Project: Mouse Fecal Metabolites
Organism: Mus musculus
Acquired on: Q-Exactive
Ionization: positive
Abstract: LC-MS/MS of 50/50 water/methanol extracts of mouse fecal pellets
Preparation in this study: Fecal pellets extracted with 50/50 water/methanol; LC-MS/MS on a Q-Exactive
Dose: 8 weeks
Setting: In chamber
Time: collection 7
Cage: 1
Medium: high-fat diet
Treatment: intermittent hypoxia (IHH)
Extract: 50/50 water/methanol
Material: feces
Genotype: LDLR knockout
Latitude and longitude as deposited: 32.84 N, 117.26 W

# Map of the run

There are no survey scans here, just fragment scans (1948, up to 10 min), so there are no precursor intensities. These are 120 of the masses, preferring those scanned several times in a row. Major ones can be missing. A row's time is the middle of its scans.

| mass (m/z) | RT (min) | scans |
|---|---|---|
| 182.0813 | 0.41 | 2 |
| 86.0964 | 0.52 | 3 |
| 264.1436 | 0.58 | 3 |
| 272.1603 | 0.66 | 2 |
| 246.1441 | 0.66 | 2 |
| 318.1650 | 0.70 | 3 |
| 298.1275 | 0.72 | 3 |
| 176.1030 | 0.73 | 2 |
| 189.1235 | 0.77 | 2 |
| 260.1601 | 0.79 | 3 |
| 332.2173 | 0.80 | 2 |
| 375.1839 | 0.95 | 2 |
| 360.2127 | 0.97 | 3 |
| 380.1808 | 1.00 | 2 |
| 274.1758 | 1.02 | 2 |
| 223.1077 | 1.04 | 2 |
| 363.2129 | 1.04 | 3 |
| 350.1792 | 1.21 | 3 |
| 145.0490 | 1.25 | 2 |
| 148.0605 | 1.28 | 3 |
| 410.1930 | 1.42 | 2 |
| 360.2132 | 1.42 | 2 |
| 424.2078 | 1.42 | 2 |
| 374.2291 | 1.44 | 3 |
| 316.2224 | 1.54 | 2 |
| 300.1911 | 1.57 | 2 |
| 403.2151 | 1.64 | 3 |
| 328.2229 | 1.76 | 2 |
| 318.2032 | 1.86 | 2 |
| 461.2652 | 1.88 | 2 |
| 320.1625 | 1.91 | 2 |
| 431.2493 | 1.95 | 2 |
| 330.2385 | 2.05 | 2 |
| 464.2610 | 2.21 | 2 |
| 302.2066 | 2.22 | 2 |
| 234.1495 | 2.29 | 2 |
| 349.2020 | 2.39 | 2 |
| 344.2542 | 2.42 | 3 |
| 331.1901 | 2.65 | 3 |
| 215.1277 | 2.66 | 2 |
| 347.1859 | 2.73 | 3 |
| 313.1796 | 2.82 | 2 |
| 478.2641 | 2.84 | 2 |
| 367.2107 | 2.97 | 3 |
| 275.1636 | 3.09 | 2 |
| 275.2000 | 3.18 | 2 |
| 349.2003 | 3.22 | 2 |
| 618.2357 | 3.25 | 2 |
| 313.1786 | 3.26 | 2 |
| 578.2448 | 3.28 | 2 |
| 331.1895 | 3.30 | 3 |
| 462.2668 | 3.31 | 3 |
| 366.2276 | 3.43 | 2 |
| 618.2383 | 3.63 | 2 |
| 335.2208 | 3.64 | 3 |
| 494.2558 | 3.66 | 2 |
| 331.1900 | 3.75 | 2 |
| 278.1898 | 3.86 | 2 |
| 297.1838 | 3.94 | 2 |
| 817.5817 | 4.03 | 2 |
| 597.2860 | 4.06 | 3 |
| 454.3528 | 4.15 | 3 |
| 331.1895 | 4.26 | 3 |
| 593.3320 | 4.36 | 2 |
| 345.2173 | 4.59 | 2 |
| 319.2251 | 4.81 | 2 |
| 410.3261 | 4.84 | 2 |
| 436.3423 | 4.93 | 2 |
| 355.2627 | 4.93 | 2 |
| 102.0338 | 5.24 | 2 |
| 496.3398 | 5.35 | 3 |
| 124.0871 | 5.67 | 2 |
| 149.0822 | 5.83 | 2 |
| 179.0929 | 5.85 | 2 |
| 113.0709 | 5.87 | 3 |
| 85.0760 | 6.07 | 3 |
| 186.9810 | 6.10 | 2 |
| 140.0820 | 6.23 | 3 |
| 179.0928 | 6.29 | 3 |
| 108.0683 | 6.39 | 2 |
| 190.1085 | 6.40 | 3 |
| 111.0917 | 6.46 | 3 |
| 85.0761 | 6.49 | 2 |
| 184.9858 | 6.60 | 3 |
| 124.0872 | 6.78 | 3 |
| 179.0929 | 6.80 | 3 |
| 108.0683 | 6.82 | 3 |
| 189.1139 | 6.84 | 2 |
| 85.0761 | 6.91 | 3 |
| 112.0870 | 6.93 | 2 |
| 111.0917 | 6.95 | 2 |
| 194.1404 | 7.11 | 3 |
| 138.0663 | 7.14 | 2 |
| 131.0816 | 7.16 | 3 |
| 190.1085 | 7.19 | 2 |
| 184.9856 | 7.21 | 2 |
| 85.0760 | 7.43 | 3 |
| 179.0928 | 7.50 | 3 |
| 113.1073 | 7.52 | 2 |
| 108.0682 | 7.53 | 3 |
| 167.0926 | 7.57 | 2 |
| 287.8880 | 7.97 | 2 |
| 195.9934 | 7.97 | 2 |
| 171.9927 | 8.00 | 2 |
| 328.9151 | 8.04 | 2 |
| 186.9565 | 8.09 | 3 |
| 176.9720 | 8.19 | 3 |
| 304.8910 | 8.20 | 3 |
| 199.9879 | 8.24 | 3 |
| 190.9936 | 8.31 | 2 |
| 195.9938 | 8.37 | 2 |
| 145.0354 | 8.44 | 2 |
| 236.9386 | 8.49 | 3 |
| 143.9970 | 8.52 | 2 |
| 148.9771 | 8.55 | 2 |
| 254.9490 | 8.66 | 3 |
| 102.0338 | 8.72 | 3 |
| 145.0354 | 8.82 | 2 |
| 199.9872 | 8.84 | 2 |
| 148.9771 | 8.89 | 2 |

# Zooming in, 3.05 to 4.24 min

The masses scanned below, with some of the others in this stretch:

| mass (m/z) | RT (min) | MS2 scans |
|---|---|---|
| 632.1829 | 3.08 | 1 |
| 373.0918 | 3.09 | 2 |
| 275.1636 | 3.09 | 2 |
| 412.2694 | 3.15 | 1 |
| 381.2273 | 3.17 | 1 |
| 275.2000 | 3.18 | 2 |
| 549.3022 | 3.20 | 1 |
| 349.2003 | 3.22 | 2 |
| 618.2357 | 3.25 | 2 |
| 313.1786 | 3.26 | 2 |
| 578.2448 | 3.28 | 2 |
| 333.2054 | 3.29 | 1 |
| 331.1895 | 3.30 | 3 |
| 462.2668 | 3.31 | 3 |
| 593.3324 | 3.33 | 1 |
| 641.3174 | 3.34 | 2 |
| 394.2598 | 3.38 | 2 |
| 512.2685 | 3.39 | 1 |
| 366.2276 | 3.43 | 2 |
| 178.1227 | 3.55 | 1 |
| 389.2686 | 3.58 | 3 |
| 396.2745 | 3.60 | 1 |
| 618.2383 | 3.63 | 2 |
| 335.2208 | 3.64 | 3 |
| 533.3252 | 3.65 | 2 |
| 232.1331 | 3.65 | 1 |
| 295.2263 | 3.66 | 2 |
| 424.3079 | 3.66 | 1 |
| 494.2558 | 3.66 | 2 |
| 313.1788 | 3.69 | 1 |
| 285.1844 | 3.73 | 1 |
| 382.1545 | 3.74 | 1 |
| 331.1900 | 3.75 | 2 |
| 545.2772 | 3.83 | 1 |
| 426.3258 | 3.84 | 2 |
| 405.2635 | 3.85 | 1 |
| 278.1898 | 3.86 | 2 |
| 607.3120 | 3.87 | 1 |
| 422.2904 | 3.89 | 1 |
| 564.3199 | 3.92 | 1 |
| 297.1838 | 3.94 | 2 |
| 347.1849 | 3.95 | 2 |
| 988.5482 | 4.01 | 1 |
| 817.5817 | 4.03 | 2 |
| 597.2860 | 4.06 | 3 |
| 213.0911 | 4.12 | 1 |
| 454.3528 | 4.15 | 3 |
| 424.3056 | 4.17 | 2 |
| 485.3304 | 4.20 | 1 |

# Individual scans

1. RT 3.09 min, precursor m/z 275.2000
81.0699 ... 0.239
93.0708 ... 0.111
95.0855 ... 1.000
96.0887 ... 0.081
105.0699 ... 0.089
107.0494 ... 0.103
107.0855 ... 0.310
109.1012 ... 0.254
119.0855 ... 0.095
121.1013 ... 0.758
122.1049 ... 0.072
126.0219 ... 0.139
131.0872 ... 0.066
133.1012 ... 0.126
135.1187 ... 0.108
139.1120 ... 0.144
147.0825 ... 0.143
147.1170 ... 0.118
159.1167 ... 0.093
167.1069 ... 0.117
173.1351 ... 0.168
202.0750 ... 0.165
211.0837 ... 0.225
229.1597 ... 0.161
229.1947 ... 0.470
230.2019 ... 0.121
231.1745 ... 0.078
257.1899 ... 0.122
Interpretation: The ion is C18H27O2+. Estimated probability 1.00.
Peak assignments: 81.0699 C6H9+; 93.0708 C7H9+; 95.0855 C7H11+; 105.0699 C8H9+; 107.0494 C7H7O+; 107.0855 C8H11+; 109.1012 C8H13+; 119.0855 C9H11+; 121.1013 C9H13+; 133.1012 C10H13+; 139.1120 C9H15O+; 147.1170 C11H15+; 159.1167 C12H15+; 167.1069 C10H15O2+; 229.1597 C16H21O+ (C2H6O lost); 229.1947 C17H25+ (CH2O2 lost); 230.2019 C17H26+•; 231.1745 C16H23O+ (C2H4O lost); 257.1899 C18H25O+ (H2O lost)

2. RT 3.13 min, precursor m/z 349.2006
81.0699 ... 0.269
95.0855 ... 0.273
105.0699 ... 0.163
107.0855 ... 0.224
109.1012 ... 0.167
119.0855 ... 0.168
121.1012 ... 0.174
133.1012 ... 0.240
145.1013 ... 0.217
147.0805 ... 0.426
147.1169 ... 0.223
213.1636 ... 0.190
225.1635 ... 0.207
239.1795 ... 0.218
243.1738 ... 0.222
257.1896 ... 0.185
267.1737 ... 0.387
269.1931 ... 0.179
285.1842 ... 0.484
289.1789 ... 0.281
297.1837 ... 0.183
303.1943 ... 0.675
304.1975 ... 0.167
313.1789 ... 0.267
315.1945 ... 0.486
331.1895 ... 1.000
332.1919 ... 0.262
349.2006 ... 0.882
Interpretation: The ion is C20H29O5+. Estimated probability 1.00.
Peak assignments: 81.0699 C6H9+; 95.0855 C7H11+; 105.0699 C8H9+; 107.0855 C8H11+; 109.1012 C8H13+; 119.0855 C9H11+; 121.1012 C9H13+; 133.1012 C10H13+; 145.1013 C11H13+; 147.0805 C10H11O+; 147.1169 C11H15+; 213.1636 C16H21+; 225.1635 C17H21+; 239.1795 C18H23+; 243.1738 C17H23O+; 257.1896 C18H25O+ (C2H4O4 lost); 267.1737 C19H23O+; 285.1842 C19H25O2+ (CH2O2 + H2O lost); 289.1789 C18H25O3+ (C2H4O2 lost); 303.1943 C19H27O3+ (CH2O2 lost); 313.1789 C20H25O3+ (2 H2O lost); 331.1895 C20H27O4+ (H2O lost); 349.2006 C20H29O5+ (precursor)

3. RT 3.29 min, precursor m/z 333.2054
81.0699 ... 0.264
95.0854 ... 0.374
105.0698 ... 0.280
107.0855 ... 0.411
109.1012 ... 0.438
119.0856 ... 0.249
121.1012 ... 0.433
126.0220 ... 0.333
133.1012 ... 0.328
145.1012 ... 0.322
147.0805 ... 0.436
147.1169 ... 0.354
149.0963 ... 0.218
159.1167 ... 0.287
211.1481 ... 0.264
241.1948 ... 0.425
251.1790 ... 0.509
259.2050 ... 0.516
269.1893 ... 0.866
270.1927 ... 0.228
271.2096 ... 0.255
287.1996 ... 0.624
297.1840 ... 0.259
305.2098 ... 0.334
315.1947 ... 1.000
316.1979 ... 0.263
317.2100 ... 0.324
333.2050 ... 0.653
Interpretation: The ion is C20H29O4+. Estimated probability 1.00.
Peak assignments: 81.0699 C6H9+; 95.0854 C7H11+; 105.0698 C8H9+; 107.0855 C8H11+; 109.1012 C8H13+; 119.0856 C9H11+; 121.1012 C9H13+; 133.1012 C10H13+; 145.1012 C11H13+; 147.0805 C10H11O+; 147.1169 C11H15+; 149.0963 C10H13O+; 159.1167 C12H15+; 211.1481 C16H19+; 241.1948 C18H25+ (C2H4O4 lost); 251.1790 C19H23+; 259.2050 C18H27O+ (C2H2O3 lost); 269.1893 C19H25O+ (CH2O2 + H2O lost); 287.1996 C19H27O2+ (CH2O2 lost); 297.1840 C20H25O2+ (2 H2O lost); 305.2098 C19H29O3+ (CO lost); 315.1947 C20H27O3+ (H2O lost); 333.2050 C20H29O4+ (precursor)

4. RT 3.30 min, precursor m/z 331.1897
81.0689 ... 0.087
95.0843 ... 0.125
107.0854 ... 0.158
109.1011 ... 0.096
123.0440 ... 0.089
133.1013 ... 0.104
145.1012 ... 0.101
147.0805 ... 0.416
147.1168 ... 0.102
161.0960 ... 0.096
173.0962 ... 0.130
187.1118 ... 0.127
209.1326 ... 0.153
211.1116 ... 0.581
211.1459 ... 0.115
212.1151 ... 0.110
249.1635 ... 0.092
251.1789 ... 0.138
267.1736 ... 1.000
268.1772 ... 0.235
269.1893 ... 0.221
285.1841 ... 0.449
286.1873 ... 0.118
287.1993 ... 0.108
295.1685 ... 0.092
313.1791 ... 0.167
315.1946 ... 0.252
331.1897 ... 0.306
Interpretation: The ion is C20H27O4+. Estimated probability 1.00.
Peak assignments: 81.0689 C6H9+; 107.0854 C8H11+; 109.1011 C8H13+; 123.0440 C7H7O2+; 133.1013 C10H13+; 145.1012 C11H13+; 147.0805 C10H11O+; 147.1168 C11H15+; 161.0960 C11H13O+; 173.0962 C12H13O+; 187.1118 C13H15O+; 209.1326 C16H17+; 211.1116 C15H15O+; 249.1635 C19H21+; 251.1789 C19H23+ (CH4O4 lost); 267.1736 C19H23O+ (CH2O2 + H2O lost); 269.1893 C19H25O+ (CH2O3 lost); 285.1841 C19H25O2+ (CH2O2 lost); 287.1993 C19H27O2+ (CO2 lost); 295.1685 C20H23O2+ (2 H2O lost); 313.1791 C20H25O3+ (H2O lost); 331.1897 C20H27O4+ (precursor)

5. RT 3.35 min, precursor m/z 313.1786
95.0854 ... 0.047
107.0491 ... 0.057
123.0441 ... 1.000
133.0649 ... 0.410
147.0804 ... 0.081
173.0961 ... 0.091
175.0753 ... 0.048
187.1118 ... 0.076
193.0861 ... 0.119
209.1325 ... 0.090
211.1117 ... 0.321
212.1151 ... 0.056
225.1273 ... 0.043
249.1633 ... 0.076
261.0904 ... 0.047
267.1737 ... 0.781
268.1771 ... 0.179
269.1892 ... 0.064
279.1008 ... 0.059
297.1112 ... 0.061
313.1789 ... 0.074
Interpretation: The ion is C20H25O3+. Estimated probability 1.00.
Peak assignments: 95.0854 C7H11+; 107.0491 C7H7O+; 123.0441 C7H7O2+; 133.0649 C9H9O+; 147.0804 C10H11O+; 173.0961 C12H13O+; 175.0753 C11H11O2+; 187.1118 C13H15O+; 193.0861 C11H13O3+; 209.1325 C16H17+; 211.1117 C15H15O+; 225.1273 C16H17O+ (C4H8O2 lost); 249.1633 C19H21+ (CH2O2 + H2O lost); 267.1737 C19H23O+ (CH2O2 lost); 269.1892 C19H25O+ (CO2 lost); 313.1789 C20H25O3+ (precursor)

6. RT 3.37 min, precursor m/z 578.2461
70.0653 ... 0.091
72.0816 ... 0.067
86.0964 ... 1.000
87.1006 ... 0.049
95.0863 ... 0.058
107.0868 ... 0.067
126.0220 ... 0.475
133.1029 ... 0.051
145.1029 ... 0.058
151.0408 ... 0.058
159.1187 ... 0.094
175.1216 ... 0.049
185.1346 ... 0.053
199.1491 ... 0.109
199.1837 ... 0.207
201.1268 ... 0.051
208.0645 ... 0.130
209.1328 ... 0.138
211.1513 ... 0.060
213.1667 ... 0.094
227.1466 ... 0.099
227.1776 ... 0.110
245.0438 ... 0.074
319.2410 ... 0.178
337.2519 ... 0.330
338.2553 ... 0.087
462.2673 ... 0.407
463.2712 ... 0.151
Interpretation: The ion is C26H44NO9S2+. This ion alone may not settle the call. Estimated probability 0.94.
Peak assignments: 70.0653 C4H8N+; 72.0816 C4H10N+; 86.0964 C5H12N+; 95.0863 C7H11+; 126.0220 C2H8NO3S+; 185.1346 C11H21S+; 199.1491 C15H19+; 201.1268 C14H17O+; 208.0645 C7H14NO4S+; 209.1328 C16H17+; 211.1513 C13H23S+; 213.1667 C13H25S+; 227.1466 C13H23OS+; 319.2410 C24H31+; 337.2519 C24H33O+; 462.2673 C22H40NO9+

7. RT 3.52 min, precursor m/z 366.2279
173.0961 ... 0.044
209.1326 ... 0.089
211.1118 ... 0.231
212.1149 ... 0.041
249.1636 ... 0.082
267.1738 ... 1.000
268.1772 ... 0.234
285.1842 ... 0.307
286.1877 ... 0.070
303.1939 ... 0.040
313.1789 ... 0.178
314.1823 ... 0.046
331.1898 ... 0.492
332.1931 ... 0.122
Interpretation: Likely formula C20H28O5 ([M+NH4]+, ion C20H32NO5+). Estimated probability 0.95. Likely class: Prenol lipids.
Peak assignments: 173.0961 C12H13O+; 249.1636 C19H21+; 267.1738 C19H23O+; 285.1842 C19H25O2+; 303.1939 C19H27O3+ (CH5NO2 lost); 313.1789 C20H25O3+ (2 H2O + NH3 lost); 331.1898 C20H27O4+ (H2O + NH3 lost)

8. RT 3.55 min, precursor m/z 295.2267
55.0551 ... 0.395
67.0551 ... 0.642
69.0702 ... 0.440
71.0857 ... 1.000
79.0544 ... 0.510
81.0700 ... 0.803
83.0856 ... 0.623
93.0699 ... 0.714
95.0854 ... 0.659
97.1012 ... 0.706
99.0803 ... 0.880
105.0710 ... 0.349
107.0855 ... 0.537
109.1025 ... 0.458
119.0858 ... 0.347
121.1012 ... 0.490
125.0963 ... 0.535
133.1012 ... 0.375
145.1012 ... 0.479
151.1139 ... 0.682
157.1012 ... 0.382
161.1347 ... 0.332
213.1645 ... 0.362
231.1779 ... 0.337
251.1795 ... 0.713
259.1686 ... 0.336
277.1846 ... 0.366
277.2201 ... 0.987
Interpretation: The ion is C18H31O3+. Estimated probability 1.00.
Peak assignments: 55.0551 C4H7+; 67.0551 C5H7+; 69.0702 C5H9+; 71.0857 C5H11+; 79.0544 C6H7+; 81.0700 C6H9+; 83.0856 C6H11+; 93.0699 C7H9+; 95.0854 C7H11+; 97.1012 C7H13+; 99.0803 C6H11O+; 105.0710 C8H9+; 107.0855 C8H11+; 119.0858 C9H11+; 121.1012 C9H13+; 125.0963 C8H13O+; 133.1012 C10H13+; 145.1012 C11H13+; 157.1012 C12H13+; 213.1645 C16H21+

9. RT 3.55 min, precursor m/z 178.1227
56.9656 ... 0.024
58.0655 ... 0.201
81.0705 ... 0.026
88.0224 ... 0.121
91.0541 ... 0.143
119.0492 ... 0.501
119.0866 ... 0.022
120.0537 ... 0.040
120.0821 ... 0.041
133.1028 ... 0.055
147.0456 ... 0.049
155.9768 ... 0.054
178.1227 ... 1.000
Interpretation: The ion is C11H16NO+. Estimated probability 1.00.
Peak assignments: 58.0655 C3H8N+; 81.0705 C6H9+ (C5H7NO lost); 91.0541 C7H7+ (C4H9NO lost); 119.0492 C8H7O+ (C3H9N lost); 119.0866 C9H11+ (C2H5NO lost); 178.1227 C11H16NO+ (precursor)
Ranked candidates for C11H16NO [M]+: (3-formylphenyl)methyl-trimethylazanium, C[N+](C)(C)Cc1cccc(C=O)c1 0.27; (2-formylphenyl)methyl-trimethylazanium, C[N+](C)(C)Cc1ccccc1C=O 0.27; trimethyl(phenacyl)azanium, C[N+](C)(C)CC(=O)c1ccccc1 0.16; (4-formylphenyl)methyl-trimethylazanium, C[N+](C)(C)Cc1ccc(C=O)cc1 0.04; none of these 0.26

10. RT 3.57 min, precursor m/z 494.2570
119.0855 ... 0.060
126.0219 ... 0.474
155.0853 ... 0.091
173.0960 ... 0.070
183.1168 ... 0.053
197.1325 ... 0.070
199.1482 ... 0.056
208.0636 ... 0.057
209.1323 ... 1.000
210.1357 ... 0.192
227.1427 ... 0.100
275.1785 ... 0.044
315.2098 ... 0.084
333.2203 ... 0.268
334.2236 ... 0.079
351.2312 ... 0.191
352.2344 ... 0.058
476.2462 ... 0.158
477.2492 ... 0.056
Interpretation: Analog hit: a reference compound | CC(CCC(=O)NCCS(=O)(=O)O)C1CCC2C3C=CC4CC(=O)CCC4(C)C3CC(O)C12C | [M+H]+ | delta -2.0157 | -H2. Likely C26H39NO6S, observed as [M+H]+. Treat the relationship as a lead only.
Peak assignments: 119.0855 C9H11+; 126.0219 C2H8NO3S+; 155.0853 C12H11+; 173.0960 C12H13O+; 183.1168 C14H15+; 197.1325 C15H17+; 199.1482 C15H19+; 208.0636 C7H14NO4S+; 209.1323 C16H17+; 227.1427 C16H19O+; 315.2098 C24H27+; 333.2203 C24H29O+; 351.2312 C24H31O2+; 476.2462 C26H38NO5S+ (H2O lost)

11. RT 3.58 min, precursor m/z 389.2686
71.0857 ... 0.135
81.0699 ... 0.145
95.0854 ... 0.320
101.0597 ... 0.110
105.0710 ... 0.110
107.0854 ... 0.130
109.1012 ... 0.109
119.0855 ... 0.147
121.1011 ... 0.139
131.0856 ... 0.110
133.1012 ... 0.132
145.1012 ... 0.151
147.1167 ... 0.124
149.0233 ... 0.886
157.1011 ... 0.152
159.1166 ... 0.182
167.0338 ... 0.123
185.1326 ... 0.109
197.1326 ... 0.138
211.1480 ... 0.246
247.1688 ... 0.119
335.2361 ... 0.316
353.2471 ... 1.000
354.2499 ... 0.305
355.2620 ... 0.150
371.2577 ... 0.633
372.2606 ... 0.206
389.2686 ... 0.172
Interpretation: The ion is C24H37O4+. Estimated probability 1.00.
Peak assignments: 71.0857 C5H11+; 81.0699 C6H9+; 95.0854 C7H11+; 101.0597 C5H9O2+; 107.0854 C8H11+; 109.1012 C8H13+; 119.0855 C9H11+; 121.1011 C9H13+; 131.0856 C10H11+; 133.1012 C10H13+; 145.1012 C11H13+; 147.1167 C11H15+; 149.0233 C8H5O3+; 157.1011 C12H13+; 159.1166 C12H15+; 167.0338 C8H7O4+; 185.1326 C14H17+; 197.1326 C15H17+; 211.1480 C16H19+; 247.1688 C16H23O2+; 335.2361 C24H31O+ (3 H2O lost); 353.2471 C24H33O2+ (2 H2O lost); 371.2577 C24H35O3+ (H2O lost); 389.2686 C24H37O4+ (precursor)

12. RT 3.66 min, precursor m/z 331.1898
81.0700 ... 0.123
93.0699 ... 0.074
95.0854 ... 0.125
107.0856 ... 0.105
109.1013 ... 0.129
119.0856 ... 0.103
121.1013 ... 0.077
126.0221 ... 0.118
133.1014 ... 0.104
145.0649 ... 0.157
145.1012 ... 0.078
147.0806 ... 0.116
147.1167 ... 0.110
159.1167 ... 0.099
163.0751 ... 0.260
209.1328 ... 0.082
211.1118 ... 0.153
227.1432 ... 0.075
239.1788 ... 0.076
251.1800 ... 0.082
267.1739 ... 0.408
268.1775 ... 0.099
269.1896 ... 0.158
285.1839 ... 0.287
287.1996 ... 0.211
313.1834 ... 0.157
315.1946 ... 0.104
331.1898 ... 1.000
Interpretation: The ion is C20H27O4+. Estimated probability 1.00.
Peak assignments: 81.0700 C6H9+; 93.0699 C7H9+; 95.0854 C7H11+; 107.0856 C8H11+; 109.1013 C8H13+; 119.0856 C9H11+; 121.1013 C9H13+; 133.1014 C10H13+; 145.0649 C10H9O+; 145.1012 C11H13+; 147.0806 C10H11O+; 147.1167 C11H15+; 159.1167 C12H15+; 163.0751 C10H11O2+; 209.1328 C16H17+; 211.1118 C15H15O+; 227.1432 C16H19O+; 239.1788 C18H23+ (C2H4O4 lost); 251.1800 C19H23+ (CH4O4 lost); 267.1739 C19H23O+ (CH2O2 + H2O lost); 269.1896 C19H25O+ (CH2O3 lost); 285.1839 C19H25O2+ (CH2O2 lost); 287.1996 C19H27O2+ (CO2 lost); 331.1898 C20H27O4+ (precursor)

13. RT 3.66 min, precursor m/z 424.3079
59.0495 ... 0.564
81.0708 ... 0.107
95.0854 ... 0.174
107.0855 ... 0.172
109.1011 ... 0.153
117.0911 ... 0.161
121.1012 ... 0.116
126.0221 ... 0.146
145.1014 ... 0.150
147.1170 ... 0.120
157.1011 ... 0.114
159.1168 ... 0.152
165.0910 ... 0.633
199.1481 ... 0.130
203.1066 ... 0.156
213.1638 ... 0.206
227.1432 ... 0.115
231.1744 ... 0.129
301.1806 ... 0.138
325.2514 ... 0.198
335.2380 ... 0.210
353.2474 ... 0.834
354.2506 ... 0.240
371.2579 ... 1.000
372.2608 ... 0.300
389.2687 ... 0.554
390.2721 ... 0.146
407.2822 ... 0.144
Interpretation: Likely 3-alpha-7-beta-12-keto, CC(CCC(=O)O)C1CCC2C3C(O)CC4CC(O)CCC4(C)C3CC(=O)C12C or a close isomer (C24H38O5, [M+NH4]+). Estimated probability 0.79.
Peak assignments: 59.0495 C3H7O+; 81.0708 C6H9+; 95.0854 C7H11+; 107.0855 C8H11+; 109.1011 C8H13+; 117.0911 C6H13O2+; 121.1012 C9H13+; 145.1014 C11H13+; 147.1170 C11H15+; 157.1011 C12H13+; 159.1168 C12H15+; 165.0910 C10H13O2+; 199.1481 C15H19+; 203.1066 C13H15O2+; 213.1638 C16H21+; 227.1432 C16H19O+; 231.1744 C16H23O+; 325.2514 C23H33O+; 335.2380 C24H31O+; 353.2474 C24H33O2+; 371.2579 C24H35O3+ (2 H2O + NH3 lost); 389.2687 C24H37O4+ (H2O + NH3 lost)
Ranked candidates for C24H38O5 [M+NH4]+: 3-alpha-7-beta-12-keto, CC(CCC(=O)O)C1CCC2C3C(O)CC4CC(O)CCC4(C)C3CC(=O)C12C 0.40; 3alpha,12beta-Dihydroxy-11-oxo-5beta-cholan-24-oic Acid, CC(CCC(=O)O)C1CCC2C3CCC4CC(O)CCC4(C)C3C(=O)C(O)C12C 0.10; CC(CCC(=O)O)C1CCC2C3OC(=O)CC4CC(O)CCC4(C)C3CCC12C 0.04; none of these 0.46

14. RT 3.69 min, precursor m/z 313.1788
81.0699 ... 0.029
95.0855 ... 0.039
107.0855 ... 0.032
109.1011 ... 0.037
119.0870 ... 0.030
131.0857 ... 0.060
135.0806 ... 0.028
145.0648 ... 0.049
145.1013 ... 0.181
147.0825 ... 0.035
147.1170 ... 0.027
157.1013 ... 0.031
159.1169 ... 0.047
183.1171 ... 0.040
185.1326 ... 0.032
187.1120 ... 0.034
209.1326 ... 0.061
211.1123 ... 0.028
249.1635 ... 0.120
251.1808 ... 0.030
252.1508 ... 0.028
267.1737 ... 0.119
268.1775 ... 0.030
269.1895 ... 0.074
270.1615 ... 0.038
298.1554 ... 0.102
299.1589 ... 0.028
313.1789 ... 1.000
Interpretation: The ion is C20H25O3+. Estimated probability 1.00.
Peak assignments: 81.0699 C6H9+; 95.0855 C7H11+; 107.0855 C8H11+; 109.1011 C8H13+; 131.0857 C10H11+; 135.0806 C9H11O+; 145.0648 C10H9O+; 145.1013 C11H13+; 147.1170 C11H15+; 157.1013 C12H13+; 159.1169 C12H15+; 183.1171 C14H15+; 185.1326 C14H17+; 187.1120 C13H15O+; 209.1326 C16H17+; 211.1123 C15H15O+; 249.1635 C19H21+ (CH2O2 + H2O lost); 251.1808 C19H23+ (CH2O3 lost); 252.1508 C18H20O+•; 267.1737 C19H23O+ (CH2O2 lost); 269.1895 C19H25O+ (CO2 lost); 270.1615 C18H22O2+•; 298.1554 C19H22O3+•; 313.1789 C20H25O3+ (precursor)

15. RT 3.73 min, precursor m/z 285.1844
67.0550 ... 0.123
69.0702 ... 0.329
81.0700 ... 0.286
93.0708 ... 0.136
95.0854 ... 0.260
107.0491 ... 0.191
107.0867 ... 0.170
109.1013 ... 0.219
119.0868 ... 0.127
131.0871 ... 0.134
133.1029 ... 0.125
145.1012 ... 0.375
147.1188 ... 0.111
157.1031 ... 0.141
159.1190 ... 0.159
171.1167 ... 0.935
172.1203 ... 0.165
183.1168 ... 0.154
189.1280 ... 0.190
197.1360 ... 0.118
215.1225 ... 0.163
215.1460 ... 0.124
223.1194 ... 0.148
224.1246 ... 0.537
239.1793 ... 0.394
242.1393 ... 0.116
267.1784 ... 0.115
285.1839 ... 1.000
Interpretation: The ion is C19H25O2+. Estimated probability 0.99.
Peak assignments: 67.0550 C5H7+; 69.0702 C5H9+; 81.0700 C6H9+; 93.0708 C7H9+; 95.0854 C7H11+; 107.0491 C7H7O+; 109.1013 C8H13+; 145.1012 C11H13+; 171.1167 C13H15+; 183.1168 C14H15+; 189.1280 C13H17O+ (C6H8O lost); 239.1793 C18H23+ (CH2O2 lost); 285.1839 C19H25O2+ (precursor)

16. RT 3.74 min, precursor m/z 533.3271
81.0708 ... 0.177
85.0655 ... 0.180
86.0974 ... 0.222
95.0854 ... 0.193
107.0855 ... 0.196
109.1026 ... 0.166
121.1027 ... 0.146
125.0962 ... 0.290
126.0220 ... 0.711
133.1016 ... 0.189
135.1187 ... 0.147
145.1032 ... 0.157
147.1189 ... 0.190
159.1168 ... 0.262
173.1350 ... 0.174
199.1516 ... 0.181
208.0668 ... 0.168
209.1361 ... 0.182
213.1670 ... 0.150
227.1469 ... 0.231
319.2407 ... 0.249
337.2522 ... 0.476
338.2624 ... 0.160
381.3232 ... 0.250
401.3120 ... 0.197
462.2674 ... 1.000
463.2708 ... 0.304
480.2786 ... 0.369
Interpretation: C26H45NO7S, [M+NH4]+: Taurocholic acid or an isomer (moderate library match). CC(CCC(=O)NCCS(=O)(=O)O)C1CCC2C3C(O)CC4CC(O)CCC4(C)C3CC(O)C12C Could also be taurohyocholic acid (CC(CCC(=O)NCCS(=O)(=O)O)C1CCC2C3C(O)C(O)C4CC(O)CCC4(C)C3CCC12C).
Peak assignments: 81.0708 C6H9+; 85.0655 C5H9O+; 95.0854 C7H11+; 107.0855 C8H11+; 126.0220 C2H8NO3S+; 133.1016 C10H13+; 159.1168 C12H15+; 173.1350 C10H21S+; 199.1516 C12H23S+; 208.0668 C10H12N2OS+•; 209.1361 C13H21S+; 213.1670 C13H25S+; 227.1469 C13H23OS+; 462.2674 C26H40NO4S+

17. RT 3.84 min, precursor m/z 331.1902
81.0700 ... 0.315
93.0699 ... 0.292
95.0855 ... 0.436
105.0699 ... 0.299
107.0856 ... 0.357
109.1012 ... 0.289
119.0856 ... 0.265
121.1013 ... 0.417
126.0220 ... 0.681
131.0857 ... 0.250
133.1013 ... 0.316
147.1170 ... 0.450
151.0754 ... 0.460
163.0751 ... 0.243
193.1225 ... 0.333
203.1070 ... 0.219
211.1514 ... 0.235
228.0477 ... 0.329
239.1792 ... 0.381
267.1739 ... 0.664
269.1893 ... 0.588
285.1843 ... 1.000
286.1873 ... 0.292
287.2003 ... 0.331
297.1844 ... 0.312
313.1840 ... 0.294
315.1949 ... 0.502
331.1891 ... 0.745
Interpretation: The ion is C20H27O4+. Estimated probability 1.00.
Peak assignments: 81.0700 C6H9+; 93.0699 C7H9+; 95.0855 C7H11+; 105.0699 C8H9+; 107.0856 C8H11+; 109.1012 C8H13+; 119.0856 C9H11+; 121.1013 C9H13+; 131.0857 C10H11+; 133.1013 C10H13+; 147.1170 C11H15+; 151.0754 C9H11O2+; 163.0751 C10H11O2+; 193.1225 C12H17O2+; 203.1070 C13H15O2+; 239.1792 C18H23+ (C2H4O4 lost); 267.1739 C19H23O+ (CH2O2 + H2O lost); 269.1893 C19H25O+ (CH2O3 lost); 285.1843 C19H25O2+ (CH2O2 lost); 287.2003 C19H27O2+ (CO2 lost); 331.1891 C20H27O4+ (precursor)

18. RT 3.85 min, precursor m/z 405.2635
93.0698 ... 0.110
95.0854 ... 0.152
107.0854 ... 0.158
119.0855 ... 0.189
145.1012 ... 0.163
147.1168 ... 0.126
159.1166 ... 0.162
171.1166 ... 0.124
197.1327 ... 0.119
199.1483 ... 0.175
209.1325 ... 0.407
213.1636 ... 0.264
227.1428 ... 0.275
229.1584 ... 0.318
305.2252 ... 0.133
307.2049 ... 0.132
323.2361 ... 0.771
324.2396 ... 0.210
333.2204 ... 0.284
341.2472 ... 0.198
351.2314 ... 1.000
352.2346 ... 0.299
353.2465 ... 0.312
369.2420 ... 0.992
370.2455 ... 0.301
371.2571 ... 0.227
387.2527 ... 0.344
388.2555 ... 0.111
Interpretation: Likely formula C24H36O5 ([M+H]+, ion C24H37O5+). Estimated probability 0.93.
Peak assignments: 93.0698 C7H9+; 95.0854 C7H11+; 107.0854 C8H11+; 119.0855 C9H11+; 145.1012 C11H13+; 147.1168 C11H15+; 159.1166 C12H15+; 171.1166 C13H15+; 197.1327 C15H17+; 199.1483 C15H19+; 209.1325 C16H17+; 213.1636 C16H21+; 227.1428 C16H19O+; 229.1584 C16H21O+; 305.2252 C23H29+; 307.2049 C22H27O+; 323.2361 C23H31O+; 333.2204 C24H29O+; 341.2472 C23H33O2+ (CH2O2 + H2O lost); 351.2314 C24H31O2+ (3 H2O lost); 369.2420 C24H33O3+ (2 H2O lost); 387.2527 C24H35O4+ (H2O lost)
Ranked candidates for C24H36O5 [M+H]+: 7beta-hydroxy-3,12-dioxo-5beta-cholan-24-oate, CC(CCC(=O)O)C1CCC2C3C(O)CC4CC(=O)CCC4(C)C3CC(=O)C12C 0.10; none of these 0.90

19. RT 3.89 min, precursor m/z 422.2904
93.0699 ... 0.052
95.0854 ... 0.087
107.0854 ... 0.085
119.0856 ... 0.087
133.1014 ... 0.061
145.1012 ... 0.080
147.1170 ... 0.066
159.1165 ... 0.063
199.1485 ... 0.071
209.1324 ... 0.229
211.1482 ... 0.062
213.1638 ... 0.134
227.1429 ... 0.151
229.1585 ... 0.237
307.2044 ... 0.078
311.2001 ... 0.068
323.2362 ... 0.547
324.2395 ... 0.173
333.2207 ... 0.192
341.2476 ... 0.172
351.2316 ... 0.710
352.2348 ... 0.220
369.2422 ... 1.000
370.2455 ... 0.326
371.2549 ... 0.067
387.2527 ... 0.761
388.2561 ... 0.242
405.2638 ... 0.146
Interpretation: Appears at about the same time as scan 18, and together they fit one molecule, C24H36O5, as [M+H]+ there and [M+NH4]+ here. [M+NH4]+ of C24H36O5; a weak lead is 3a-7,12-diketo-cholanic-acid, CC(CCC(=O)O)C1CCC2C3C(=O)CC4CC(O)CCC4(C)C3CC(=O)C12C or something close to it. Estimated probability 0.66. Likely class: Steroids and steroid derivatives.
Peak assignments: 93.0699 C7H9+; 95.0854 C7H11+; 107.0854 C8H11+; 119.0856 C9H11+; 133.1014 C10H13+; 145.1012 C11H13+; 147.1170 C11H15+; 159.1165 C12H15+; 199.1485 C15H19+; 209.1324 C16H17+; 211.1482 C16H19+; 213.1638 C16H21+; 227.1429 C16H19O+; 229.1585 C16H21O+; 307.2044 C22H27O+; 311.2001 C21H27O2+; 323.2362 C23H31O+; 333.2207 C24H29O+; 341.2476 C23H33O2+; 351.2316 C24H31O2+; 369.2422 C24H33O3+ (2 H2O + NH3 lost); 387.2527 C24H35O4+ (H2O + NH3 lost); 405.2638 C24H37O5+ (NH3 lost)
Ranked candidates for C24H36O5 [M+NH4]+: 3a-7,12-diketo-cholanic-acid, CC(CCC(=O)O)C1CCC2C3C(=O)CC4CC(O)CCC4(C)C3CC(=O)C12C 0.34; 3alpha-Hydroxy-1,7-dioxo-5beta-cholan-24-oic Acid, CC(CCC(=O)O)C1CCC2C3C(=O)CC4CC(O)CC(=O)C4(C)C3CCC12C 0.05; CC(CCC(=O)O)C1CCC2C3CC(=O)C4CC(=O)CCC4(C)C3CC(O)C12C 0.03; none of these 0.58

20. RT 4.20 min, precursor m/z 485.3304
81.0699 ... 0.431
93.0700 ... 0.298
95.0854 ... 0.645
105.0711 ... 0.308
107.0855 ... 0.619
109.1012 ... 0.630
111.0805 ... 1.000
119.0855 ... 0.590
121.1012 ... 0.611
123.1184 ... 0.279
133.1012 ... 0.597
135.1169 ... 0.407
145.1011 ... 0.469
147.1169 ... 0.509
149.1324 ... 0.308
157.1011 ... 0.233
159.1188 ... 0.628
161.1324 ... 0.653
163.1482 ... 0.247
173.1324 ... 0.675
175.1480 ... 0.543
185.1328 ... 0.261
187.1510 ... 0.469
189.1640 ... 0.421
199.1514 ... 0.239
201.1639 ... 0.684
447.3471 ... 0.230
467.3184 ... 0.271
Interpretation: Neutral losses: H2O to 467.3184. Fragments with one fitting formula: 173.1324 C13H17+, 163.1482 C12H19+, 161.1324 C12H17+, 157.1011 C12H13+, 149.1324 C11H17+, 147.1169 C11H15+, 145.1011 C11H13+, 135.1169 C10H15+, 133.1012 C10H13+, 121.1012 C9H13+, 119.0855 C9H11+, 109.1012 C8H13+, 107.0855 C8H11+, 95.0854 C7H11+, 93.0700 C7H9+, 81.0699 C6H9+.

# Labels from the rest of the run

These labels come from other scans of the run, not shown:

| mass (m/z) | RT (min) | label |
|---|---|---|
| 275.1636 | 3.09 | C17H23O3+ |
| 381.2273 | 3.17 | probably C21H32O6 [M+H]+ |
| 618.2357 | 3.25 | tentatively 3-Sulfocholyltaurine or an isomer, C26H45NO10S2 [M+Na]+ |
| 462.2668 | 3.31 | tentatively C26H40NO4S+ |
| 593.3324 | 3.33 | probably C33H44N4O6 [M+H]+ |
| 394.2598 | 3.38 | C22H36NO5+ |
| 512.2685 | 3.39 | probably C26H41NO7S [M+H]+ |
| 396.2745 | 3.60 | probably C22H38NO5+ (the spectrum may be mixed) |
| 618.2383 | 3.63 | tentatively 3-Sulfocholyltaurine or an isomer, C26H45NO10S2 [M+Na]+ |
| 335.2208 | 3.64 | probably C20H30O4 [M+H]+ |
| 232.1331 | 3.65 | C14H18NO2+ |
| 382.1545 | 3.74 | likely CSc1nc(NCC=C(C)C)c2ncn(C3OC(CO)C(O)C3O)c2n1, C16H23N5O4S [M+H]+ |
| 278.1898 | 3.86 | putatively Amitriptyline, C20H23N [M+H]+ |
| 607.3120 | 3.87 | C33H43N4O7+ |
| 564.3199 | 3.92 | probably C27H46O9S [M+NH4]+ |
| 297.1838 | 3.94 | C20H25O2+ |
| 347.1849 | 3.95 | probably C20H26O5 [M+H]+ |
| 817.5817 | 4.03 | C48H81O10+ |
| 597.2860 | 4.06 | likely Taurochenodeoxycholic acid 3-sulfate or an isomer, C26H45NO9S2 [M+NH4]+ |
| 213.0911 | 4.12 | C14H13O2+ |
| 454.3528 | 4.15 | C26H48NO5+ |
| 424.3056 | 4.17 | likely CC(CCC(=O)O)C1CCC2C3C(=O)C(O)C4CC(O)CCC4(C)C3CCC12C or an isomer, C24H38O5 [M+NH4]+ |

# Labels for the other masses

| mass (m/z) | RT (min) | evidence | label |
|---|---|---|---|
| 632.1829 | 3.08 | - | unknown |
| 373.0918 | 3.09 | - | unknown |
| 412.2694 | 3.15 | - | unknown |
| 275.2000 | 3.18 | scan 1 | C18H27O2+ |
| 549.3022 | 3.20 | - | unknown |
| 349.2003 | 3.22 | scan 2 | C20H29O5+ |
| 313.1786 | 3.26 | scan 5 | C20H25O3+ |
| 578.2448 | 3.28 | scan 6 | probably C26H44NO9S2+ |
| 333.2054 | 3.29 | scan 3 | C20H29O4+ |
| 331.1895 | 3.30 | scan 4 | C20H27O4+ |
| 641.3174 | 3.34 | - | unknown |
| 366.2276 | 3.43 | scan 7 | probably C20H28O5 [M+NH4]+ |
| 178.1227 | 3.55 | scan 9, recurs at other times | C11H16NO+ (perhaps background, or a peak's tail) |
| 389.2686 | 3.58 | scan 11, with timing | probably [M+H-H2O]+ of the molecule that gives 424.3079 (likely 3-alpha-7-beta-12-keto or an isomer) |
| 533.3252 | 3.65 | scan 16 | tentatively Taurocholic acid or an isomer, C26H45NO7S [M+NH4]+ |
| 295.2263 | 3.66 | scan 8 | C18H31O3+ |
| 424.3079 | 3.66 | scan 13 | likely 3-alpha-7-beta-12-keto or an isomer, C24H38O5 [M+NH4]+ |
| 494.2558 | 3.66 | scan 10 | probably C26H39NO6S [M+H]+ |
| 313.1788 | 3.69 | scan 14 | C20H25O3+ |
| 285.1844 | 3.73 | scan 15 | C19H25O2+ |
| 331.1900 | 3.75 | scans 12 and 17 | C20H27O4+ |
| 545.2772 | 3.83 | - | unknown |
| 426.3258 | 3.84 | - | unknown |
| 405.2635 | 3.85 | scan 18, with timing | probably [M+H]+ of the molecule that gives 422.2904 (tentatively 3a-7,12-diketo-cholanic-acid or an isomer) |
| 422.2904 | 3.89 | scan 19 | tentatively 3a-7,12-diketo-cholanic-acid or an isomer, C24H36O5 [M+NH4]+ |
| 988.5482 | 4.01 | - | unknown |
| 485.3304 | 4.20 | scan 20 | unknown |

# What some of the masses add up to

- At 3.66 min, 2 masses probably come from one molecule, likely 3-alpha-7-beta-12-keto or an isomer (C24H38O5): 424.3079 [M+NH4]+ and 389.2686 [M+H-H2O]+.
- At 3.89 min, 2 masses probably come from one molecule, tentatively 3a-7,12-diketo-cholanic-acid or an isomer (C24H36O5): 422.2904 [M+NH4]+ and 405.2635 [M+H]+.